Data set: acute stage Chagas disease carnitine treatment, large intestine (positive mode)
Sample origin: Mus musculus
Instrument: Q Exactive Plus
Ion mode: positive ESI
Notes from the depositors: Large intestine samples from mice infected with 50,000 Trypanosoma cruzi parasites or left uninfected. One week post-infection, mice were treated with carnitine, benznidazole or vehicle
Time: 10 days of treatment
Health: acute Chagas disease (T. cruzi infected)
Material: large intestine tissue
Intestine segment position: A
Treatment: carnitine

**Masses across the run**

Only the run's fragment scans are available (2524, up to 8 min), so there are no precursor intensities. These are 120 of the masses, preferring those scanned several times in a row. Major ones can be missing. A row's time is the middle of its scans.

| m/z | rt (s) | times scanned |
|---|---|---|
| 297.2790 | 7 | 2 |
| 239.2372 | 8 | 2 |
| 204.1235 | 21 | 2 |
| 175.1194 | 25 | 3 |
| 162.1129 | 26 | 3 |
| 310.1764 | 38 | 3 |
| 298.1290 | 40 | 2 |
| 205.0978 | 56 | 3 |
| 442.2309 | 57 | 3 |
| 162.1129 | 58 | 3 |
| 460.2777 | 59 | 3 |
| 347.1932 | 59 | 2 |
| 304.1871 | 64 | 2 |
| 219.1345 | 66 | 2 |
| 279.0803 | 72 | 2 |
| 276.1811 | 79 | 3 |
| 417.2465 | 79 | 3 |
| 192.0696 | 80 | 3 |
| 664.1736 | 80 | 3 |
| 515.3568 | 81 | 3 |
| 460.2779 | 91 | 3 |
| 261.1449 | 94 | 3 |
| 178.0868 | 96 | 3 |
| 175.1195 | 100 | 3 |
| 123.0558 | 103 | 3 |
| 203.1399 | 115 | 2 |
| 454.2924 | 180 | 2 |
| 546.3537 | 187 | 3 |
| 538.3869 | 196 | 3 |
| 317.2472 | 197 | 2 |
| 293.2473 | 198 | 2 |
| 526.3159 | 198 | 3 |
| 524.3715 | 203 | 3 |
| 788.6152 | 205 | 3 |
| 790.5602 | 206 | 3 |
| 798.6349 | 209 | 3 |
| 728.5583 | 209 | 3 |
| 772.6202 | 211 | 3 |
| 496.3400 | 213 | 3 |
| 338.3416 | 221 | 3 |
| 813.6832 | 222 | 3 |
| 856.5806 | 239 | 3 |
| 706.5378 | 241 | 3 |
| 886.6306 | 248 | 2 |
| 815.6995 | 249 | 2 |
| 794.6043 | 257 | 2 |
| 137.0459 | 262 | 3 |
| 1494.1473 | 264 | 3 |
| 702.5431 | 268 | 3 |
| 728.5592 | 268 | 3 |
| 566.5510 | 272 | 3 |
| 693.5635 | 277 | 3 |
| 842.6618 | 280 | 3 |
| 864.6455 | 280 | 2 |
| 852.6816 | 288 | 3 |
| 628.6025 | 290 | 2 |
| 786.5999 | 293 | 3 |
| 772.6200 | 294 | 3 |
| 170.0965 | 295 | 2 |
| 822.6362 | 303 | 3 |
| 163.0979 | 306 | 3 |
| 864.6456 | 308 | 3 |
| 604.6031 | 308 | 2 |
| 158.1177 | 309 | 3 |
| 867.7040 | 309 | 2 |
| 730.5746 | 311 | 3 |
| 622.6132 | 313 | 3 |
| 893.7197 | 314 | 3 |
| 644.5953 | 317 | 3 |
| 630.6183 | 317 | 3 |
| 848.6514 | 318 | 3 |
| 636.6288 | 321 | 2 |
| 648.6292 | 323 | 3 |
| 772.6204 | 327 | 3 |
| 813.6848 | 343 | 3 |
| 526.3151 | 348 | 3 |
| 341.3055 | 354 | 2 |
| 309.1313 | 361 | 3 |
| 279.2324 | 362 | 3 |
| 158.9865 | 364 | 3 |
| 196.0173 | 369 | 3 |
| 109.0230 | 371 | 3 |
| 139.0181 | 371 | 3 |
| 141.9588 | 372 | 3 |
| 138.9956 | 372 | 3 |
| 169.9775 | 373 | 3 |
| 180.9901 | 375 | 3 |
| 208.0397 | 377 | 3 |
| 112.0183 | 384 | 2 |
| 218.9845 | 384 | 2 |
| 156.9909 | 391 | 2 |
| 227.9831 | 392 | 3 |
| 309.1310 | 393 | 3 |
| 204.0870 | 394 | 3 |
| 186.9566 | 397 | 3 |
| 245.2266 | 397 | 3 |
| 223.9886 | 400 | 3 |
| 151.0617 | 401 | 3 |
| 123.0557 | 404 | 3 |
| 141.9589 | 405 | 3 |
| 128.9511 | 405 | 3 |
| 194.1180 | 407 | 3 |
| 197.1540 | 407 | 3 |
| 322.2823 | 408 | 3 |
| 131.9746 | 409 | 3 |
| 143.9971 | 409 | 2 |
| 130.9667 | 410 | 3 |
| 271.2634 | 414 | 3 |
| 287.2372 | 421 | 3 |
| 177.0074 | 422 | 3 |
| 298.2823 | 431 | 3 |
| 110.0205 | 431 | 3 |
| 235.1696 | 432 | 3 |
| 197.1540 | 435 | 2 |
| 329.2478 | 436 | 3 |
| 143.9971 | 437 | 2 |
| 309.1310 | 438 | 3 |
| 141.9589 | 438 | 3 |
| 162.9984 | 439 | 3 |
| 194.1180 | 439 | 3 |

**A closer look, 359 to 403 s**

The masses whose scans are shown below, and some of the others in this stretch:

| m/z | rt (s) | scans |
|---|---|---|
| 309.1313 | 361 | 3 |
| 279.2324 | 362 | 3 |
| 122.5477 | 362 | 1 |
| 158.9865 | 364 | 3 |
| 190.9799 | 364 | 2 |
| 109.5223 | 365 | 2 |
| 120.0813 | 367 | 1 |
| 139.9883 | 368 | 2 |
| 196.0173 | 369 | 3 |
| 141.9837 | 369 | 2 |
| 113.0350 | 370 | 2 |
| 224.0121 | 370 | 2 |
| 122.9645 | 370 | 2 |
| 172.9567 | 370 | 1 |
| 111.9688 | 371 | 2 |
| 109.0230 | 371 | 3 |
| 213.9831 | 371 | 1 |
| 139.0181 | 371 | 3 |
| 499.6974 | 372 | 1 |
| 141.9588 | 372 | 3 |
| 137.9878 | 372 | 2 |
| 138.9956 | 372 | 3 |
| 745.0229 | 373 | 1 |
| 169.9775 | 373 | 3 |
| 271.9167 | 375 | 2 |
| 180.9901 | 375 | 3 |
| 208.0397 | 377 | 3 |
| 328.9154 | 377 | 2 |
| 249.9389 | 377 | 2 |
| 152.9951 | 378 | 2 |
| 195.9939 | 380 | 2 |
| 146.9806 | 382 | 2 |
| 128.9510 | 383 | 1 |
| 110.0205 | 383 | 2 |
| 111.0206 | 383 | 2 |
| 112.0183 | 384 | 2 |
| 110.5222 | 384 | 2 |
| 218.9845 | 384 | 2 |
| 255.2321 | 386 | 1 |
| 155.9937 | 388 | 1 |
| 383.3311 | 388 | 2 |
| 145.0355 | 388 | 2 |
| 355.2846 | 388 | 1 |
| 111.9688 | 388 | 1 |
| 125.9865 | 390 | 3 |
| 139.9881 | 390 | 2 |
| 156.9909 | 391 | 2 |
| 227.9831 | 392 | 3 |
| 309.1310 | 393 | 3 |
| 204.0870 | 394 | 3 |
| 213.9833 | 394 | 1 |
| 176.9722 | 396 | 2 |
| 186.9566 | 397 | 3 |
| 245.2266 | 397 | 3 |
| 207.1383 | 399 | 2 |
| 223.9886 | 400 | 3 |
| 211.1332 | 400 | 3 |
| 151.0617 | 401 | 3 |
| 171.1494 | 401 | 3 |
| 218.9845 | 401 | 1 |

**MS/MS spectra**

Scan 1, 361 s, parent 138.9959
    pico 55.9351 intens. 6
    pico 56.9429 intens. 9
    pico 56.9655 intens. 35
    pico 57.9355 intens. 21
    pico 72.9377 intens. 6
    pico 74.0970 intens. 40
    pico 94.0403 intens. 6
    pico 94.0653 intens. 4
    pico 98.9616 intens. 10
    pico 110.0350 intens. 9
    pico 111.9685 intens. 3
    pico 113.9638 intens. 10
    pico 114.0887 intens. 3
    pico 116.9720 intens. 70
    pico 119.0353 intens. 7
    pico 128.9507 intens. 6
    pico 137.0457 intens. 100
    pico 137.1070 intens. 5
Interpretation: Likely inorganic or metal-containing ion. A better scan would help confirm this. Estimated probability 0.78.

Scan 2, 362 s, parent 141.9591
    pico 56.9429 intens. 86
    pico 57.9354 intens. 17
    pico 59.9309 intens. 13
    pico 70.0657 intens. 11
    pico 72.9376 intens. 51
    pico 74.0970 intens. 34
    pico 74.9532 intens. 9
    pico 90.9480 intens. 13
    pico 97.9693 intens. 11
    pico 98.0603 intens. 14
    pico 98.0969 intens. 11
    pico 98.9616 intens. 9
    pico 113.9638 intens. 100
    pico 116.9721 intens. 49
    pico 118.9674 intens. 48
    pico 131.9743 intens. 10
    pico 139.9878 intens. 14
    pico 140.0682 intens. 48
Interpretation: Likely inorganic or metal-containing ion. Estimated probability 0.80.

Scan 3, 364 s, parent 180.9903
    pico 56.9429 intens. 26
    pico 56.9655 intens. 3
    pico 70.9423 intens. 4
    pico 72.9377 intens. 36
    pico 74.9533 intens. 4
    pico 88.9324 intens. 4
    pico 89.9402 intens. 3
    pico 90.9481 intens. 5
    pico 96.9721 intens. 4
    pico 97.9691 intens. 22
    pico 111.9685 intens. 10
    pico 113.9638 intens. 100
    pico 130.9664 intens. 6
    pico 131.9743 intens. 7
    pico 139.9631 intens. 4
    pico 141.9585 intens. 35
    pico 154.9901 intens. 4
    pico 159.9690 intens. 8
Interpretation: Likely inorganic or metal-containing ion. Estimated probability 0.80.

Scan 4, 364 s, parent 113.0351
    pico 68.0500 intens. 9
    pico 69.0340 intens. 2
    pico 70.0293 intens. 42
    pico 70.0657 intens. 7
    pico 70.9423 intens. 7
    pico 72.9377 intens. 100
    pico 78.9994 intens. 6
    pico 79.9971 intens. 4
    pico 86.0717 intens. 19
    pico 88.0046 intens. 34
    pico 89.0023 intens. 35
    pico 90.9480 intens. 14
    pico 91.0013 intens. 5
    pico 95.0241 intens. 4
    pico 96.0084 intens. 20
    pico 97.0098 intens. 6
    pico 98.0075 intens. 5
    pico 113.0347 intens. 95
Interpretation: Ion formula C4H5N2O2+; adduct and structure open. Much of the strong signal is not assigned to this ion.

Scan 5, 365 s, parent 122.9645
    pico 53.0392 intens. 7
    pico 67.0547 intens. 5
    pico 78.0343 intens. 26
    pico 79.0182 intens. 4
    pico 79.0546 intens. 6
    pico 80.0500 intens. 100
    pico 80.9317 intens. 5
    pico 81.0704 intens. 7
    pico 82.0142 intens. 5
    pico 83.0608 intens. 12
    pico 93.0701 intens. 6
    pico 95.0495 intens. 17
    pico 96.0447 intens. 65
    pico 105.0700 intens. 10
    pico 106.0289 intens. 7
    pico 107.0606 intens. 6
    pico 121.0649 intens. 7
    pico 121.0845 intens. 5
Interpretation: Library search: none. Formula: undetermined.

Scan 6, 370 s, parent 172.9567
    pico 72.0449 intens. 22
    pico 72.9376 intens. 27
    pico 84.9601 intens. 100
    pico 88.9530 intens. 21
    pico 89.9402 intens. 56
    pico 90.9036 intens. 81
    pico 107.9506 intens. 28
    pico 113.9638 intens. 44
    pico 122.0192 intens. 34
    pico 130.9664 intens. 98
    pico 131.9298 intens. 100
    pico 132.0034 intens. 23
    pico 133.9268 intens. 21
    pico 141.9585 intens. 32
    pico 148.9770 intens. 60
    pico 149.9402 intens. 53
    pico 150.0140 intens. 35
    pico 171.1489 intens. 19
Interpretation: Likely inorganic or metal-containing ion. Estimated probability 0.80.

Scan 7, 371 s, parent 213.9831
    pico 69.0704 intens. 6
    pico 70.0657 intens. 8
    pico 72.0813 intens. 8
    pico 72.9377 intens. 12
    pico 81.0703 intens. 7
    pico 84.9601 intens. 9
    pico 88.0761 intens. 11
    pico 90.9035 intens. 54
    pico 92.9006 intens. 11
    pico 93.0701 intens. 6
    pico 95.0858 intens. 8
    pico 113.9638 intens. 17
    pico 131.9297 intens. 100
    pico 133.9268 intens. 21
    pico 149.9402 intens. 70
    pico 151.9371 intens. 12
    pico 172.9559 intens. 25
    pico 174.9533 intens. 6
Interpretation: Likely inorganic or metal-containing ion. Estimated probability 0.80.

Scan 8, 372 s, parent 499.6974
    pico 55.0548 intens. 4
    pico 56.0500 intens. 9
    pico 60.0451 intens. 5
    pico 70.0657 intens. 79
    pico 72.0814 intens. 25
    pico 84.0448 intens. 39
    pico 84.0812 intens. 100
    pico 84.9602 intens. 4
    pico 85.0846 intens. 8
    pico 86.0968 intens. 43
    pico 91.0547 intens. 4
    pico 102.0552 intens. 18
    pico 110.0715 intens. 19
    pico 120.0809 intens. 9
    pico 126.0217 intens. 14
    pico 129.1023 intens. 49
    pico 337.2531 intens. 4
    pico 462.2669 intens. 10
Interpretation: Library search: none. Formula: undetermined. Small ions: 120.0809 C8H10N+, 110.0715 C5H8N3+, 102.0552 C4H8NO2+, 86.0968 C5H12N+, 84.0812 C5H10N+, 84.0448 C4H6NO+, 72.0814 C4H10N+, 70.0657 C4H8N+, 56.0500 C3H6N+.

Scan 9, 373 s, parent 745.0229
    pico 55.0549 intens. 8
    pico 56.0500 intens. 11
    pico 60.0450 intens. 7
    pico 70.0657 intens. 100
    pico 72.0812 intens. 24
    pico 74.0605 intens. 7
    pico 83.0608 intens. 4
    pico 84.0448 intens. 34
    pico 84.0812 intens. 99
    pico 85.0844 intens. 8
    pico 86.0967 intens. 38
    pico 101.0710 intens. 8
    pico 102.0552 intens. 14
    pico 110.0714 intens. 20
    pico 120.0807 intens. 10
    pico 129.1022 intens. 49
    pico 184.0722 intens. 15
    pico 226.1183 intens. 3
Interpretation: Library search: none. Formula: undetermined. Small ions: 120.0807 C8H10N+, 110.0714 C5H8N3+, 102.0552 C4H8NO2+, 101.0710 C4H9N2O+, 86.0967 C5H12N+, 84.0812 C5H10N+, 84.0448 C4H6NO+, 74.0605 C3H8NO+, 72.0812 C4H10N+, 70.0657 C4H8N+, 60.0450 C2H6NO+, 56.0500 C3H6N+, 55.0549 C4H7+.

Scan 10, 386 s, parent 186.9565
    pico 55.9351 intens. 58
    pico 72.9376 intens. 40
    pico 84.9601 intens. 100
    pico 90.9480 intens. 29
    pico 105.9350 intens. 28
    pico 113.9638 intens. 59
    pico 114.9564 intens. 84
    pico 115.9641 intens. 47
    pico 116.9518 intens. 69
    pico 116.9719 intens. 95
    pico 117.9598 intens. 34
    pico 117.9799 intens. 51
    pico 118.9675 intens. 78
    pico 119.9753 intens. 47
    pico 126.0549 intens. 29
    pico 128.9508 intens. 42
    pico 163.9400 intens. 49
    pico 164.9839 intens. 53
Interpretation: Likely inorganic or metal-containing ion. Estimated probability 0.80.

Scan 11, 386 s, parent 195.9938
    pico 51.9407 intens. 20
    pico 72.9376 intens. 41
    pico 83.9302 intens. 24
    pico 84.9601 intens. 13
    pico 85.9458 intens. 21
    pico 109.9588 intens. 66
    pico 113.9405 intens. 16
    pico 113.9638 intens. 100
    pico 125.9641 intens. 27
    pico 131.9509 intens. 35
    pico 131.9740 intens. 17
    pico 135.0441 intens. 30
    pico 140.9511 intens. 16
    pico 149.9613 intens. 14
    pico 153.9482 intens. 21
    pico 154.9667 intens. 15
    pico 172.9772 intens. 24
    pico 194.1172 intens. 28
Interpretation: Likely inorganic or metal-containing ion. Estimated probability 0.80.

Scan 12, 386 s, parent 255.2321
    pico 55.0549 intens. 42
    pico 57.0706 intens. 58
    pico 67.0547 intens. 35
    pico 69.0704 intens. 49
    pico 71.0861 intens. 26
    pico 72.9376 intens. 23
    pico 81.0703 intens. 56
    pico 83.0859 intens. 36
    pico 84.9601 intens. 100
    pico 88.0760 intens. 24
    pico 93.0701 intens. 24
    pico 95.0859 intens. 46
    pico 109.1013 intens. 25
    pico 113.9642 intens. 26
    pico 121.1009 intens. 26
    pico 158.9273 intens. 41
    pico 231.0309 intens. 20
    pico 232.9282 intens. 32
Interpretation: Ion formula C16H31O2+; adduct and structure open. Estimated probability 1.00. Likely class: Fatty Acyls.
Annotated peaks: 55.0549 = C4H7+; 57.0706 = C4H9+ (C12H22O2 lost); 67.0547 = C5H7+ (C11H24O2 lost); 69.0704 = C5H9+ (C11H22O2 lost); 71.0861 = C5H11+ (C11H20O2 lost); 81.0703 = C6H9+ (C10H22O2 lost); 83.0859 = C6H11+ (C10H20O2 lost); 93.0701 = C7H9+; 95.0859 = C7H11+ (C9H20O2 lost); 109.1013 = C8H13+ (C8H18O2 lost); 121.1009 = C9H13+

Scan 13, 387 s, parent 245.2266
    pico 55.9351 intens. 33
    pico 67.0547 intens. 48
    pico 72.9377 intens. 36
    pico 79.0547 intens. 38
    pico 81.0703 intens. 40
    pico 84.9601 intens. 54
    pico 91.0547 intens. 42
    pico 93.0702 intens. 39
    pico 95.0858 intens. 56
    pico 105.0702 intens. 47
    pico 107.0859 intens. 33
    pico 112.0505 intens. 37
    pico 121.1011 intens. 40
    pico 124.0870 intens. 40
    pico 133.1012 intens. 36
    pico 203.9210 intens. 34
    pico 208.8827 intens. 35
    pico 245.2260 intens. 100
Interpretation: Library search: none. Formula: undetermined. Small ions: 133.1012 C10H13+, 121.1011 C9H13+, 107.0859 C8H11+, 105.0702 C8H9+, 95.0858 C7H11+, 93.0702 C7H9+, 91.0547 C7H7+, 81.0703 C6H9+, 79.0547 C6H7+, 67.0547 C5H7+.

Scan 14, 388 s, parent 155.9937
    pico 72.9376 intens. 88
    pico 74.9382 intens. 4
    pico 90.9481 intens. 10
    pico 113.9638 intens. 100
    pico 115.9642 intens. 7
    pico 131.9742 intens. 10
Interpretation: Likely inorganic or metal-containing ion. Estimated probability 0.80.

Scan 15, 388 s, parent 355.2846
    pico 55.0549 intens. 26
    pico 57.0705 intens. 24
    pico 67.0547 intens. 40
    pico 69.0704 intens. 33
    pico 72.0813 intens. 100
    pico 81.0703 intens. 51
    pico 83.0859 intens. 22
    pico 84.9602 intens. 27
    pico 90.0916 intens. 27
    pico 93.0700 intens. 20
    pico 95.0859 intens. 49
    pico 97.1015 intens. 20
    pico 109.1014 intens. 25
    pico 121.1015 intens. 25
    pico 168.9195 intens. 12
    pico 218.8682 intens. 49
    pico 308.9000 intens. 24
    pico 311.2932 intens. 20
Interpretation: Likely formula C21H38O4 ([M+H]+, ion C21H39O4+). Estimated probability 0.77.
Annotated peaks: 55.0549 = C4H7+; 57.0705 = C4H9+; 67.0547 = C5H7+; 69.0704 = C5H9+; 81.0703 = C6H9+; 83.0859 = C6H11+; 93.0700 = C7H9+; 95.0859 = C7H11+; 97.1015 = C7H13+; 109.1014 = C8H13+; 121.1015 = C9H13+

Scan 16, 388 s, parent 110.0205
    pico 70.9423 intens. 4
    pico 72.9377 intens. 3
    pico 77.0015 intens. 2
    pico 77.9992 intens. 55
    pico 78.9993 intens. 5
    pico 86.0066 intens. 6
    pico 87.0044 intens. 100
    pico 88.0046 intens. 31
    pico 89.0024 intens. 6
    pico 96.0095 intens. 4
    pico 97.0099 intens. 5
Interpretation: Likely inorganic or metal-containing ion. A better scan would help confirm this. Estimated probability 0.89.

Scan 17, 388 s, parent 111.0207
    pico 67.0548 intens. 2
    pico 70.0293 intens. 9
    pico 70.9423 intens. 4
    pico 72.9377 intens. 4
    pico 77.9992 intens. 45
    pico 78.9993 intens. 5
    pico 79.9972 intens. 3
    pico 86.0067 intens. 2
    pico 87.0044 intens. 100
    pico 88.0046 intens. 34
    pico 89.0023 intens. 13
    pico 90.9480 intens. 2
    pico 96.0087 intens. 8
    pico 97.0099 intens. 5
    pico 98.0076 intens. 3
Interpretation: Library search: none. Formula: undetermined. Small ions: 96.0087 C4H2NO2+.

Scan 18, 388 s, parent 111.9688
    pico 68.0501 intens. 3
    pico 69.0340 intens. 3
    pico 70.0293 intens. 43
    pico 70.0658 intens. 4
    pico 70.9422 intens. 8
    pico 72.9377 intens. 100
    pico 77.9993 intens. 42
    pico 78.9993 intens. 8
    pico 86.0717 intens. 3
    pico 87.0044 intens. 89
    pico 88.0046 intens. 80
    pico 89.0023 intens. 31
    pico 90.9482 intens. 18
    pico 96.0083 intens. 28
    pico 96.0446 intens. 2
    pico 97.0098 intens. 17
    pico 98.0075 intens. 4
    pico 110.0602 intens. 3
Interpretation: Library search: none. Formula: undetermined.

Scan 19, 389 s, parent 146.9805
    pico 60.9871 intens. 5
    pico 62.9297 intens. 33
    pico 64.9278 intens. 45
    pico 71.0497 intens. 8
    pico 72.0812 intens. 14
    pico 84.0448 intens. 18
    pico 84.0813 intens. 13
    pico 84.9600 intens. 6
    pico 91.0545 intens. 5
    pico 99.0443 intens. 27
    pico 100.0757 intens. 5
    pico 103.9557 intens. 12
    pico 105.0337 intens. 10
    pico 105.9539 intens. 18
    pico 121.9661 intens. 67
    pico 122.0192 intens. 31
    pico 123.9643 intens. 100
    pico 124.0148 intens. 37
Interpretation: Likely inorganic or metal-containing ion. A better scan would help confirm this. Estimated probability 0.78.

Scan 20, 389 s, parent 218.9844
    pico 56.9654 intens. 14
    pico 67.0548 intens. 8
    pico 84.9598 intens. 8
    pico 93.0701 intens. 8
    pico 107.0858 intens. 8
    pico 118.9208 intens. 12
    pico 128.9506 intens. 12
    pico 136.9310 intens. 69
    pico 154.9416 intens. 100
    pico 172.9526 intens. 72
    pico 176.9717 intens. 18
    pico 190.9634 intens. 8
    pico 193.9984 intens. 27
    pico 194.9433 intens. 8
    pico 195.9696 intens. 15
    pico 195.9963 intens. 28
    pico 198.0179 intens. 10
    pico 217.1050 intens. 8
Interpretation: Likely inorganic or metal-containing ion. A better scan would help confirm this. Estimated probability 0.78.

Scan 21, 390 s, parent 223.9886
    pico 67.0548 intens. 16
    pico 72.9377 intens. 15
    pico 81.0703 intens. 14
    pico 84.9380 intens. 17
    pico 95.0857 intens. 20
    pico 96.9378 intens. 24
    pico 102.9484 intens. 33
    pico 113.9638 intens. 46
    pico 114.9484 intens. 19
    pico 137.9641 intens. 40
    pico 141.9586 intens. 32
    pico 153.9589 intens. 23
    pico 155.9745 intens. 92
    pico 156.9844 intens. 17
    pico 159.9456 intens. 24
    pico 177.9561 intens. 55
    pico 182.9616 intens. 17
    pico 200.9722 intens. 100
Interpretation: Likely inorganic or metal-containing ion. Estimated probability 0.65.

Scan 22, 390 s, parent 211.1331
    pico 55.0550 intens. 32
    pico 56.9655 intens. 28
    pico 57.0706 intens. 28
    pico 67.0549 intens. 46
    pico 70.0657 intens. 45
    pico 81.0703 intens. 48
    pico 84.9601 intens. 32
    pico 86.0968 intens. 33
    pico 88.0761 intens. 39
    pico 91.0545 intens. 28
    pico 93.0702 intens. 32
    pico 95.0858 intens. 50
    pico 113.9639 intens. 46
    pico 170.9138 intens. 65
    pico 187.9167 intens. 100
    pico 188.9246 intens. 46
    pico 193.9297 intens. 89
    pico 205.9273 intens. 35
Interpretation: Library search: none. Formula: undetermined. Small ions: 95.0858 C7H11+, 93.0702 C7H9+, 91.0545 C7H7+, 88.0761 C4H10NO+, 86.0968 C5H12N+, 81.0703 C6H9+, 67.0549 C5H7+, 57.0706 C4H9+, 55.0550 C4H7+.

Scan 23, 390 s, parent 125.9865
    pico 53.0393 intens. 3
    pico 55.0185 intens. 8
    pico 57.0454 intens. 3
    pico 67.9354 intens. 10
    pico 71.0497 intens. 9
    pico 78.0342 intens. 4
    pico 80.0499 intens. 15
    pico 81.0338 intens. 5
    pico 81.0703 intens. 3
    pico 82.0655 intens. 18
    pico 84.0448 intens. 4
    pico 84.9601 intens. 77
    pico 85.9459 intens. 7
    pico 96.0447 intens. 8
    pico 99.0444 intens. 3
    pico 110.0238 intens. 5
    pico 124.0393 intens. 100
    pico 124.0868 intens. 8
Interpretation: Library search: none. Formula: undetermined.

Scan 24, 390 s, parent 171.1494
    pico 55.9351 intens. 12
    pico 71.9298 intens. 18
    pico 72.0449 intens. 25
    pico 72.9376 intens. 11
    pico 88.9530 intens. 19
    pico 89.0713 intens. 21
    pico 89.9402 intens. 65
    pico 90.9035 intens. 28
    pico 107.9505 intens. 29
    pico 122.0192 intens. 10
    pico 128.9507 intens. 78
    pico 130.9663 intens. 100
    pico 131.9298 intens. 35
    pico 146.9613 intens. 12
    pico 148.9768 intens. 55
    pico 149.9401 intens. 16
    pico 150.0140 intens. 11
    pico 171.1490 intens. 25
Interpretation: Best ion formula, uncertain: C9H19N2O+. This spectrum alone may not be enough to confirm it. Much of the strong signal is not assigned to this ion.

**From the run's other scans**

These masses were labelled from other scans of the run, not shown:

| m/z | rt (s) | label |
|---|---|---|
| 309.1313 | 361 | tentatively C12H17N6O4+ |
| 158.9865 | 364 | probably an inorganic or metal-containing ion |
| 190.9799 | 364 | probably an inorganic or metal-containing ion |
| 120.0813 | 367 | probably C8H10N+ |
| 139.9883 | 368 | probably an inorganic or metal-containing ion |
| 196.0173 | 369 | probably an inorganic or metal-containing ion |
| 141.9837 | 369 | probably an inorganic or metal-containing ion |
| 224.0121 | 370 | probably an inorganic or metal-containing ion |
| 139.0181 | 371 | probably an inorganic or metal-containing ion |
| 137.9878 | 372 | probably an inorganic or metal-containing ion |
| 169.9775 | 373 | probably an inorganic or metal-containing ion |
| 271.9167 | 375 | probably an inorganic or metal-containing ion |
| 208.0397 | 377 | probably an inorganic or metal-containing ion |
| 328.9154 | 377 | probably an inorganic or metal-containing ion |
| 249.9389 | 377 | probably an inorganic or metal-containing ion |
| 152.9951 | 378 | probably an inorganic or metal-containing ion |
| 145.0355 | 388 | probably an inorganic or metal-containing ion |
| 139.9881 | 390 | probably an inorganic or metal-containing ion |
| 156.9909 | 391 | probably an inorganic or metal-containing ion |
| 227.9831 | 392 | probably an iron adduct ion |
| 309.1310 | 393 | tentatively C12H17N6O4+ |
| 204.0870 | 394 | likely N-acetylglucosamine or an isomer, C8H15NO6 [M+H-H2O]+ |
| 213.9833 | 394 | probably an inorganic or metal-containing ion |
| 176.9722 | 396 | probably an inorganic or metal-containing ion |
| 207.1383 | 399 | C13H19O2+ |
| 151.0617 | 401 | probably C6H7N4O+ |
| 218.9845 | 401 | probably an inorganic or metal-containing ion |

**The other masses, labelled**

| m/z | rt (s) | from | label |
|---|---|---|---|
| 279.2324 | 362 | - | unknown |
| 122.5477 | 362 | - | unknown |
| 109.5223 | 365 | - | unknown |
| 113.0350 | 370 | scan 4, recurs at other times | probably C4H5N2O2+ (the spectrum may be mixed) (perhaps background, or a peak's tail) |
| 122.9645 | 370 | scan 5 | unknown |
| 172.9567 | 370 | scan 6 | probably an inorganic or metal-containing ion |
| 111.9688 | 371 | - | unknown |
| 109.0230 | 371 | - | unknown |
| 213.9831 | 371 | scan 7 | probably an inorganic or metal-containing ion |
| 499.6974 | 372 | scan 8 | unknown |
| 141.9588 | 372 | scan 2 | probably an inorganic or metal-containing ion |
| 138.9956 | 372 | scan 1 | probably an inorganic or metal-containing ion |
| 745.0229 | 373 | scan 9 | unknown |
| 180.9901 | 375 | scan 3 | probably an inorganic or metal-containing ion |
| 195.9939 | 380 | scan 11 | probably an inorganic or metal-containing ion |
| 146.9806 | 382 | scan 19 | probably an inorganic or metal-containing ion |
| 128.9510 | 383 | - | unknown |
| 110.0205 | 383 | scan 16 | probably an inorganic or metal-containing ion |
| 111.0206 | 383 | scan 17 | unknown |
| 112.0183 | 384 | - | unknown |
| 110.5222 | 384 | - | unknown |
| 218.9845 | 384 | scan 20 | probably an inorganic or metal-containing ion |
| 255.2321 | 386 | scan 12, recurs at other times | C16H31O2+ (perhaps background, or a peak's tail) |
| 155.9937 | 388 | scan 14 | probably an inorganic or metal-containing ion |
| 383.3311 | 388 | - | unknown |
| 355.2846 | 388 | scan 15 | probably C21H38O4 [M+H]+ |
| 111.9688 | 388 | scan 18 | unknown |
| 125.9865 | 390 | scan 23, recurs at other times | unknown (perhaps background, or a peak's tail) |
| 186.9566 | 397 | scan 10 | probably an inorganic or metal-containing ion |
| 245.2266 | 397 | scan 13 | unknown |
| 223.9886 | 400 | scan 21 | probably an inorganic or metal-containing ion |
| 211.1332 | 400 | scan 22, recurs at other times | unknown (perhaps background, or a peak's tail) |
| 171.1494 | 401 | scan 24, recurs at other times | tentatively C9H19N2O+ (the spectrum may be mixed) (perhaps background, or a peak's tail) |